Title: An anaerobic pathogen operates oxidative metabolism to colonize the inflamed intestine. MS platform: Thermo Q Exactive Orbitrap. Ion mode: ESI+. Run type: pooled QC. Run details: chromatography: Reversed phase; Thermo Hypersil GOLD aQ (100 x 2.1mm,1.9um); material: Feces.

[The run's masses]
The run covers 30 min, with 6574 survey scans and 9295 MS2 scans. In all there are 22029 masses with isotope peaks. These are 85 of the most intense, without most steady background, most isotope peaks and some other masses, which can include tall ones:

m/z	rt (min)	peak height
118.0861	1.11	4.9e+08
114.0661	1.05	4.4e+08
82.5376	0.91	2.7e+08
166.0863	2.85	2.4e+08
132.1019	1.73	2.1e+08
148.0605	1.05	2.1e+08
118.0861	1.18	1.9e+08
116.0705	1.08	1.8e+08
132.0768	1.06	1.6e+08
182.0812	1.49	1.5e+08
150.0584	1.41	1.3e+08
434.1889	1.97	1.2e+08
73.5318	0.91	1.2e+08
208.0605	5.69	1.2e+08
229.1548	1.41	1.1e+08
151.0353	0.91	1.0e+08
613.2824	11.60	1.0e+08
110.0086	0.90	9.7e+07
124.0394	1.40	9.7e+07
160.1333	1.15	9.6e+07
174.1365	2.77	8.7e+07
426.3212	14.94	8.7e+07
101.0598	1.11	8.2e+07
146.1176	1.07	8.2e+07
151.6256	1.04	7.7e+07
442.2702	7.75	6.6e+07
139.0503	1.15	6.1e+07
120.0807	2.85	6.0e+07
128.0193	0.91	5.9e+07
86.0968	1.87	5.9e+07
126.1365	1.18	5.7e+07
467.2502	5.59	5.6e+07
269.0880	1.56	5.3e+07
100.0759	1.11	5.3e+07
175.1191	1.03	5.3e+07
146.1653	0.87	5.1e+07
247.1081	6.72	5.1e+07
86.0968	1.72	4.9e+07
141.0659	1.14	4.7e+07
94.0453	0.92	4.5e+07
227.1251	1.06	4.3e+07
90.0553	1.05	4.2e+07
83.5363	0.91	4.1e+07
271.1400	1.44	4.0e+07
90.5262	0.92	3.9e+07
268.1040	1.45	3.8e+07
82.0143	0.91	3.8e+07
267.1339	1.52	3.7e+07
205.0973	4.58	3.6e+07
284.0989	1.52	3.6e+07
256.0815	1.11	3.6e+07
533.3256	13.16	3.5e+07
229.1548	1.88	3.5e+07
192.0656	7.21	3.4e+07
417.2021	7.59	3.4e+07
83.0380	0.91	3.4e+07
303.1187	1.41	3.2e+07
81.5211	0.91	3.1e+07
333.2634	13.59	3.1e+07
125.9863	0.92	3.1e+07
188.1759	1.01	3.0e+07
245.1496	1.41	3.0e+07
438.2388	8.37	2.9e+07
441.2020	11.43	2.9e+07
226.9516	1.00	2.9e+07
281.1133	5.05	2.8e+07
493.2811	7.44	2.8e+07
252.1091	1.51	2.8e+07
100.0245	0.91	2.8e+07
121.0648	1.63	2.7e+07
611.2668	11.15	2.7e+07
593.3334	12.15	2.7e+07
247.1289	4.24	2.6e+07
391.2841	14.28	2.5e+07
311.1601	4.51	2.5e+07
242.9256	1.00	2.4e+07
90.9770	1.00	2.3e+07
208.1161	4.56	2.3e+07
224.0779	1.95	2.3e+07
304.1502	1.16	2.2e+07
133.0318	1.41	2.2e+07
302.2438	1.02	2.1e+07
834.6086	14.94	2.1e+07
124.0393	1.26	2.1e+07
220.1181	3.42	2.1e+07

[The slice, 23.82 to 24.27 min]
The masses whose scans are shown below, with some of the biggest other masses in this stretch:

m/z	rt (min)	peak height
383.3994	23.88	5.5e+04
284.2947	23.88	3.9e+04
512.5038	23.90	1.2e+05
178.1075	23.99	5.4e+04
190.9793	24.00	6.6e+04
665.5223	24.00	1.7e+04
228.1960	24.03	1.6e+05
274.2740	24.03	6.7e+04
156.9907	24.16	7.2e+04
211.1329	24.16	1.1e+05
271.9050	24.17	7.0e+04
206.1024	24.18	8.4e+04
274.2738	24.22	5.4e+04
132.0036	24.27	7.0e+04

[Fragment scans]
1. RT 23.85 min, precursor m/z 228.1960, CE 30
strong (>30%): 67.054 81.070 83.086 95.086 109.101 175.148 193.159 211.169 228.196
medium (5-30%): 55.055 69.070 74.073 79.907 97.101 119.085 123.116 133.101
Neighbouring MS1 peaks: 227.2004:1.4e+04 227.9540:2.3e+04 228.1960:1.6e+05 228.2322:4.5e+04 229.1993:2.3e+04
Composition C13H26NO2+; not identified further. (p = 1.00). Likely class: Fatty Acyls.
Annotated peaks:
m/z 55.055 C4H7+ (loss of C9H19NO2)
m/z 67.054 C5H7+ (loss of C8H19NO2)
m/z 69.070 C5H9+ (loss of C8H17NO2)
m/z 81.070 C6H9+ (loss of C7H17NO2)
m/z 83.086 C6H11+ (loss of C7H15NO2)
m/z 95.086 C7H11+ (loss of C6H15NO2)
m/z 97.101 C7H13+ (loss of C6H13NO2)
m/z 109.101 C8H13+ (loss of C5H13NO2)
m/z 119.085 C9H11+
m/z 123.116 C9H15+ (loss of C4H11NO2)
m/z 133.101 C10H13+
m/z 175.148 C13H19+ (loss of 2 H2O + NH3)
m/z 193.159 C13H21O+ (loss of H2O + NH3)
m/z 211.169 C13H23O2+ (loss of NH3)
m/z 228.196 precursor

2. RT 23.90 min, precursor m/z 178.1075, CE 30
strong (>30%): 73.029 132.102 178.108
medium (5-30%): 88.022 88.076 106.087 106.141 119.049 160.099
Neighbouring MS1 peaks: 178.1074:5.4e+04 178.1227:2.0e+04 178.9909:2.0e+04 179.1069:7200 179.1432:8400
Composition C7H16NO4+; not identified further. (p = 1.00). Likely class: Carboxylic acids and derivatives.
Annotated peaks:
m/z 73.029 C3H5O2+ (loss of C4H11NO2)
m/z 88.076 C4H10NO+ (loss of C3H6O3)
m/z 106.087 C4H12NO2+ (loss of C3H4O2)
m/z 132.102 C6H14NO2+ (loss of CH2O2)
m/z 178.108 precursor
Chance of each structure for C7H15NO4 [M+H]+:
2-[bis(2-hydroxyethyl)amino]ethyl formate, O=COCCN(CCO)CCO: 0.31
other: 0.69

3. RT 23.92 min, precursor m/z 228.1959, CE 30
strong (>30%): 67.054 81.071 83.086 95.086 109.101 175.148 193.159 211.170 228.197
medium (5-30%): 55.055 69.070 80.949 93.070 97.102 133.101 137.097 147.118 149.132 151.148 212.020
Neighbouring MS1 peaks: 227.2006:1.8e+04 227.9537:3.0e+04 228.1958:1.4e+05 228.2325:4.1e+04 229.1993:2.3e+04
Composition C13H26NO2+; not identified further. (p = 1.00). Likely class: Fatty Acyls.
Annotated peaks:
m/z 55.055 C4H7+ (loss of C9H19NO2)
m/z 67.054 C5H7+ (loss of C8H19NO2)
m/z 69.070 C5H9+ (loss of C8H17NO2)
m/z 81.071 C6H9+ (loss of C7H17NO2)
m/z 83.086 C6H11+ (loss of C7H15NO2)
m/z 93.070 C7H9+
m/z 95.086 C7H11+ (loss of C6H15NO2)
m/z 97.102 C7H13+ (loss of C6H13NO2)
m/z 109.101 C8H13+ (loss of C5H13NO2)
m/z 133.101 C10H13+
m/z 149.132 C11H17+
m/z 151.148 C11H19+ (loss of C2H7NO2)
m/z 175.148 C13H19+ (loss of 2 H2O + NH3)
m/z 193.159 C13H21O+ (loss of H2O + NH3)
m/z 211.170 C13H23O2+ (loss of NH3)
m/z 228.197 precursor

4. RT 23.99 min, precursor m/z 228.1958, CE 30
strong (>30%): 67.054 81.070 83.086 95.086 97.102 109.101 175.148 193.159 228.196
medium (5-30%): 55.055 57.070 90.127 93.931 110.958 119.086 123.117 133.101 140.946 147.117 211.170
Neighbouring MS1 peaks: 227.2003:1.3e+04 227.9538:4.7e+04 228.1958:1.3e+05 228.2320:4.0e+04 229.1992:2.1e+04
Composition C13H26NO2+; not identified further. (p = 1.00). Likely class: Fatty Acyls.
Annotated peaks:
m/z 55.055 C4H7+ (loss of C9H19NO2)
m/z 57.070 C4H9+ (loss of C9H17NO2)
m/z 67.054 C5H7+ (loss of C8H19NO2)
m/z 81.070 C6H9+ (loss of C7H17NO2)
m/z 83.086 C6H11+ (loss of C7H15NO2)
m/z 95.086 C7H11+ (loss of C6H15NO2)
m/z 97.102 C7H13+ (loss of C6H13NO2)
m/z 109.101 C8H13+ (loss of C5H13NO2)
m/z 119.086 C9H11+
m/z 123.117 C9H15+ (loss of C4H11NO2)
m/z 133.101 C10H13+
m/z 147.117 C11H15+
m/z 175.148 C13H19+ (loss of 2 H2O + NH3)
m/z 193.159 C13H21O+ (loss of H2O + NH3)
m/z 211.170 C13H23O2+ (loss of NH3)
m/z 228.196 precursor

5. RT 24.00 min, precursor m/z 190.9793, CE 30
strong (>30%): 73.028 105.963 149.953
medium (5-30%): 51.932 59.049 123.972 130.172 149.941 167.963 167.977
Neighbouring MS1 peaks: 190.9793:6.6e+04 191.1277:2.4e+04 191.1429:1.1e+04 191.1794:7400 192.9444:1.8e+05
Reads as inorganic or metal-containing ion. (p = 0.65)

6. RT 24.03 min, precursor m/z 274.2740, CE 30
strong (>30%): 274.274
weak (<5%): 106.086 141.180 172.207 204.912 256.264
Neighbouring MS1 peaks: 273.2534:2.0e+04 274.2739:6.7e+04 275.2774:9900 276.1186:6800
Composition C16H36NO2+; not identified further. (p = 1.00).
Annotated peaks:
m/z 106.086 C4H12NO2+ (loss of C12H24)
m/z 172.207 C11H26N+ (loss of C5H10O2)
m/z 256.264 C16H34NO+ (loss of H2O)
m/z 274.274 precursor

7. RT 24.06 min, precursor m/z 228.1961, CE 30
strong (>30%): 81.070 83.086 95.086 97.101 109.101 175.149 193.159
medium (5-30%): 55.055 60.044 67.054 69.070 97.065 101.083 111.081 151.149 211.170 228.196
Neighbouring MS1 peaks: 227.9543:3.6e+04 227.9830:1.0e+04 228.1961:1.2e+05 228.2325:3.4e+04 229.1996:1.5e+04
Composition C13H26NO2+; not identified further. (p = 1.00).
Annotated peaks:
m/z 55.055 C4H7+ (loss of C9H19NO2)
m/z 60.044 C2H6NO+ (loss of C11H20O)
m/z 67.054 C5H7+ (loss of C8H19NO2)
m/z 69.070 C5H9+ (loss of C8H17NO2)
m/z 81.070 C6H9+ (loss of C7H17NO2)
m/z 83.086 C6H11+ (loss of C7H15NO2)
m/z 95.086 C7H11+ (loss of C6H15NO2)
m/z 97.065 C6H9O+ (loss of C7H17NO)
m/z 97.101 C7H13+ (loss of C6H13NO2)
m/z 109.101 C8H13+ (loss of C5H13NO2)
m/z 111.081 C7H11O+ (loss of C6H15NO)
m/z 151.149 C11H19+ (loss of C2H7NO2)
m/z 175.149 C13H19+ (loss of 2 H2O + NH3)
m/z 193.159 C13H21O+ (loss of H2O + NH3)
m/z 211.170 C13H23O2+ (loss of NH3)
m/z 228.196 precursor

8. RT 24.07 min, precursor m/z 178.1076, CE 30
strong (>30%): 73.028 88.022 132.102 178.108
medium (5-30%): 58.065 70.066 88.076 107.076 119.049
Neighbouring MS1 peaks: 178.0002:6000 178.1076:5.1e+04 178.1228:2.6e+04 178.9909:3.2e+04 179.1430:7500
Composition C7H16NO4+; not identified further. (p = 1.00). Likely class: Carboxylic acids and derivatives.
Annotated peaks:
m/z 58.065 C3H8N+ (loss of C4H8O4)
m/z 70.066 C4H8N+ (loss of C3H8O4)
m/z 73.028 C3H5O2+ (loss of C4H11NO2)
m/z 88.076 C4H10NO+ (loss of C3H6O3)
m/z 132.102 C6H14NO2+ (loss of CH2O2)
m/z 178.108 precursor
Chance of each structure for C7H15NO4 [M+H]+:
2-[bis(2-hydroxyethyl)amino]ethyl formate, O=COCCN(CCO)CCO: 0.31
other: 0.69

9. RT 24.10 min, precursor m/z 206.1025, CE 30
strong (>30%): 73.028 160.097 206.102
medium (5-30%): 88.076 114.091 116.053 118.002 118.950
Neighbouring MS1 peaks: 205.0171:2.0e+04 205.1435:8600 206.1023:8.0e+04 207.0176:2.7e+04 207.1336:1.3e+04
Likely formula C8H15NO5 ([M+H]+, ion C8H16NO5+). (p = 0.88). Likely class: Carboxylic acids and derivatives.
Annotated peaks:
m/z 73.028 C3H5O2+ (loss of C5H11NO3)
m/z 88.076 C4H10NO+ (loss of C4H6O4)
m/z 114.091 C6H12NO+ (loss of C2H4O4)
m/z 160.097 C7H14NO3+ (loss of CH2O2)
m/z 206.102 precursor
Chance of each structure for C8H15NO5 [M+H]+:
O=COCCN(CCO)CCOC=O (in silico): 0.12
other: 0.88

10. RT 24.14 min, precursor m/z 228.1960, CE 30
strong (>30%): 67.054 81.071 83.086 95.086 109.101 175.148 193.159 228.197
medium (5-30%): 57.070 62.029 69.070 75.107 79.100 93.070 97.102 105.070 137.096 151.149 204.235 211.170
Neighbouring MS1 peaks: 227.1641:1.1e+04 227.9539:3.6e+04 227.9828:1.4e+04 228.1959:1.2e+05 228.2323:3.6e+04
Composition C13H26NO2+; not identified further. (p = 1.00).
Annotated peaks:
m/z 57.070 C4H9+ (loss of C9H17NO2)
m/z 67.054 C5H7+ (loss of C8H19NO2)
m/z 69.070 C5H9+ (loss of C8H17NO2)
m/z 81.071 C6H9+ (loss of C7H17NO2)
m/z 83.086 C6H11+ (loss of C7H15NO2)
m/z 93.070 C7H9+
m/z 95.086 C7H11+ (loss of C6H15NO2)
m/z 97.102 C7H13+ (loss of C6H13NO2)
m/z 105.070 C8H9+
m/z 109.101 C8H13+ (loss of C5H13NO2)
m/z 151.149 C11H19+ (loss of C2H7NO2)
m/z 175.148 C13H19+ (loss of 2 H2O + NH3)
m/z 193.159 C13H21O+ (loss of H2O + NH3)
m/z 211.170 C13H23O2+ (loss of NH3)
m/z 228.197 precursor

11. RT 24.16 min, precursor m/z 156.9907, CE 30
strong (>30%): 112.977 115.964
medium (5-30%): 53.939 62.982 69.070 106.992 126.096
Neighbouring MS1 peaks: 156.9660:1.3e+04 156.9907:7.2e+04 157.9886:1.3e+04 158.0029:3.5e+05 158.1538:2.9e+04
Reads as inorganic or metal-containing ion. (p = 0.80)

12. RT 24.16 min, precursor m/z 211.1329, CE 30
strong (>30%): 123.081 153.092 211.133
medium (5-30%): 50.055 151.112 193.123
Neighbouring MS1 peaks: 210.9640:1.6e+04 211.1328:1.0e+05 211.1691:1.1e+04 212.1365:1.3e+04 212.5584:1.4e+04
Composition C12H19O3+; not identified further. (p = 1.00).
Annotated peaks:
m/z 123.081 C8H11O+ (loss of C4H8O2)
m/z 151.112 C10H15O+ (loss of C2H4O2)
m/z 153.092 C9H13O2+ (loss of C3H6O)
m/z 193.123 C12H17O2+ (loss of H2O)
m/z 211.133 precursor

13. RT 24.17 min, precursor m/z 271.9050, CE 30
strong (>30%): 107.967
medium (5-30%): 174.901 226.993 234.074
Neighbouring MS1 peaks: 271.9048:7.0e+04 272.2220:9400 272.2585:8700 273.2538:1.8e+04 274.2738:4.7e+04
Reads as inorganic or metal-containing ion. (p = 0.65)

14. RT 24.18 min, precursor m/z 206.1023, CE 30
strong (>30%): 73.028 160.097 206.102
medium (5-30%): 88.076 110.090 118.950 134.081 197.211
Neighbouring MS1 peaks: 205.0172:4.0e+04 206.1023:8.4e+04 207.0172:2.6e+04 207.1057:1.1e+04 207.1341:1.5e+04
Likely formula C8H15NO5 ([M+H]+, ion C8H16NO5+). (p = 0.88). Likely class: Carboxylic acids and derivatives.
Annotated peaks:
m/z 73.028 C3H5O2+ (loss of C5H11NO3)
m/z 88.076 C4H10NO+ (loss of C4H6O4)
m/z 134.081 C5H12NO3+ (loss of C3H4O2)
m/z 160.097 C7H14NO3+ (loss of CH2O2)
m/z 206.102 precursor
Chance of each structure for C8H15NO5 [M+H]+:
O=COCCN(CCO)CCOC=O (in silico): 0.12
other: 0.88

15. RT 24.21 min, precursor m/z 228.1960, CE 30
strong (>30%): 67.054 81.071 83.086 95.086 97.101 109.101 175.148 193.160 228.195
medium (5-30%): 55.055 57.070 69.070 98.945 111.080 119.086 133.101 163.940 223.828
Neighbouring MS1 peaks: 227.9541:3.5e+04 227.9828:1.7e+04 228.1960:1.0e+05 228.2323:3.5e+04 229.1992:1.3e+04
Composition C13H26NO2+; not identified further. (p = 1.00).
Annotated peaks:
m/z 55.055 C4H7+ (loss of C9H19NO2)
m/z 57.070 C4H9+ (loss of C9H17NO2)
m/z 67.054 C5H7+ (loss of C8H19NO2)
m/z 69.070 C5H9+ (loss of C8H17NO2)
m/z 81.071 C6H9+ (loss of C7H17NO2)
m/z 83.086 C6H11+ (loss of C7H15NO2)
m/z 95.086 C7H11+ (loss of C6H15NO2)
m/z 97.101 C7H13+ (loss of C6H13NO2)
m/z 109.101 C8H13+ (loss of C5H13NO2)
m/z 111.080 C7H11O+ (loss of C6H15NO)
m/z 119.086 C9H11+
m/z 133.101 C10H13+
m/z 175.148 C13H19+ (loss of 2 H2O + NH3)
m/z 193.160 C13H21O+ (loss of H2O + NH3)
m/z 228.195 precursor

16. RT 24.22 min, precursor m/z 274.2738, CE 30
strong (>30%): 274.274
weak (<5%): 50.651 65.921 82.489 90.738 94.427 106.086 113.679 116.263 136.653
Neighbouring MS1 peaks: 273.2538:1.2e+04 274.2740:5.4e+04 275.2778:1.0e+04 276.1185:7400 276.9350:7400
Composition C16H36NO2+; not identified further. This scan alone may not settle the call.

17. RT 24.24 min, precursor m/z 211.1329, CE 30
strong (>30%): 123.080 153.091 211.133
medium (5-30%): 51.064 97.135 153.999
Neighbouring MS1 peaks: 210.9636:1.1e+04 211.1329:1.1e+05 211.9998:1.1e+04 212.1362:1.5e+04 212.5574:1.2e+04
Composition C12H19O3+; not identified further. (p = 0.99).
Annotated peaks:
m/z 123.080 C8H11O+ (loss of C4H8O2)
m/z 153.091 C9H13O2+ (loss of C3H6O)
m/z 211.133 precursor

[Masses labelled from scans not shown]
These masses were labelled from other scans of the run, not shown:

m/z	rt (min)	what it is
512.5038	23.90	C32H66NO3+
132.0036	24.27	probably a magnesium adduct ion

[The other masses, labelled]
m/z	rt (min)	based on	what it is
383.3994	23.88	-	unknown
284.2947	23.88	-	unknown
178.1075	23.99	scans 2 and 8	C7H16NO4+
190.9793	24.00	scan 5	probably an inorganic or metal-containing ion
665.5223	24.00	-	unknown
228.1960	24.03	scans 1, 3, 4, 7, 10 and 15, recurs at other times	C13H26NO2+ (perhaps background, or a peak's tail)
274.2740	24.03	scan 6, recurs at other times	C16H36NO2+ (perhaps background, or a peak's tail)
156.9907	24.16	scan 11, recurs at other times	probably an inorganic or metal-containing ion (perhaps background, or a peak's tail)
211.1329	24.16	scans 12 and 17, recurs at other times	C12H19O3+ (perhaps background, or a peak's tail)
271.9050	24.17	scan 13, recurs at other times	probably an inorganic or metal-containing ion (perhaps background, or a peak's tail)
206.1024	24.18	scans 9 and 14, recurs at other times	probably C8H15NO5 [M+H]+ (perhaps background, or a peak's tail)
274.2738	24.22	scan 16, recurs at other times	probably C16H36NO2+ (perhaps background, or a peak's tail)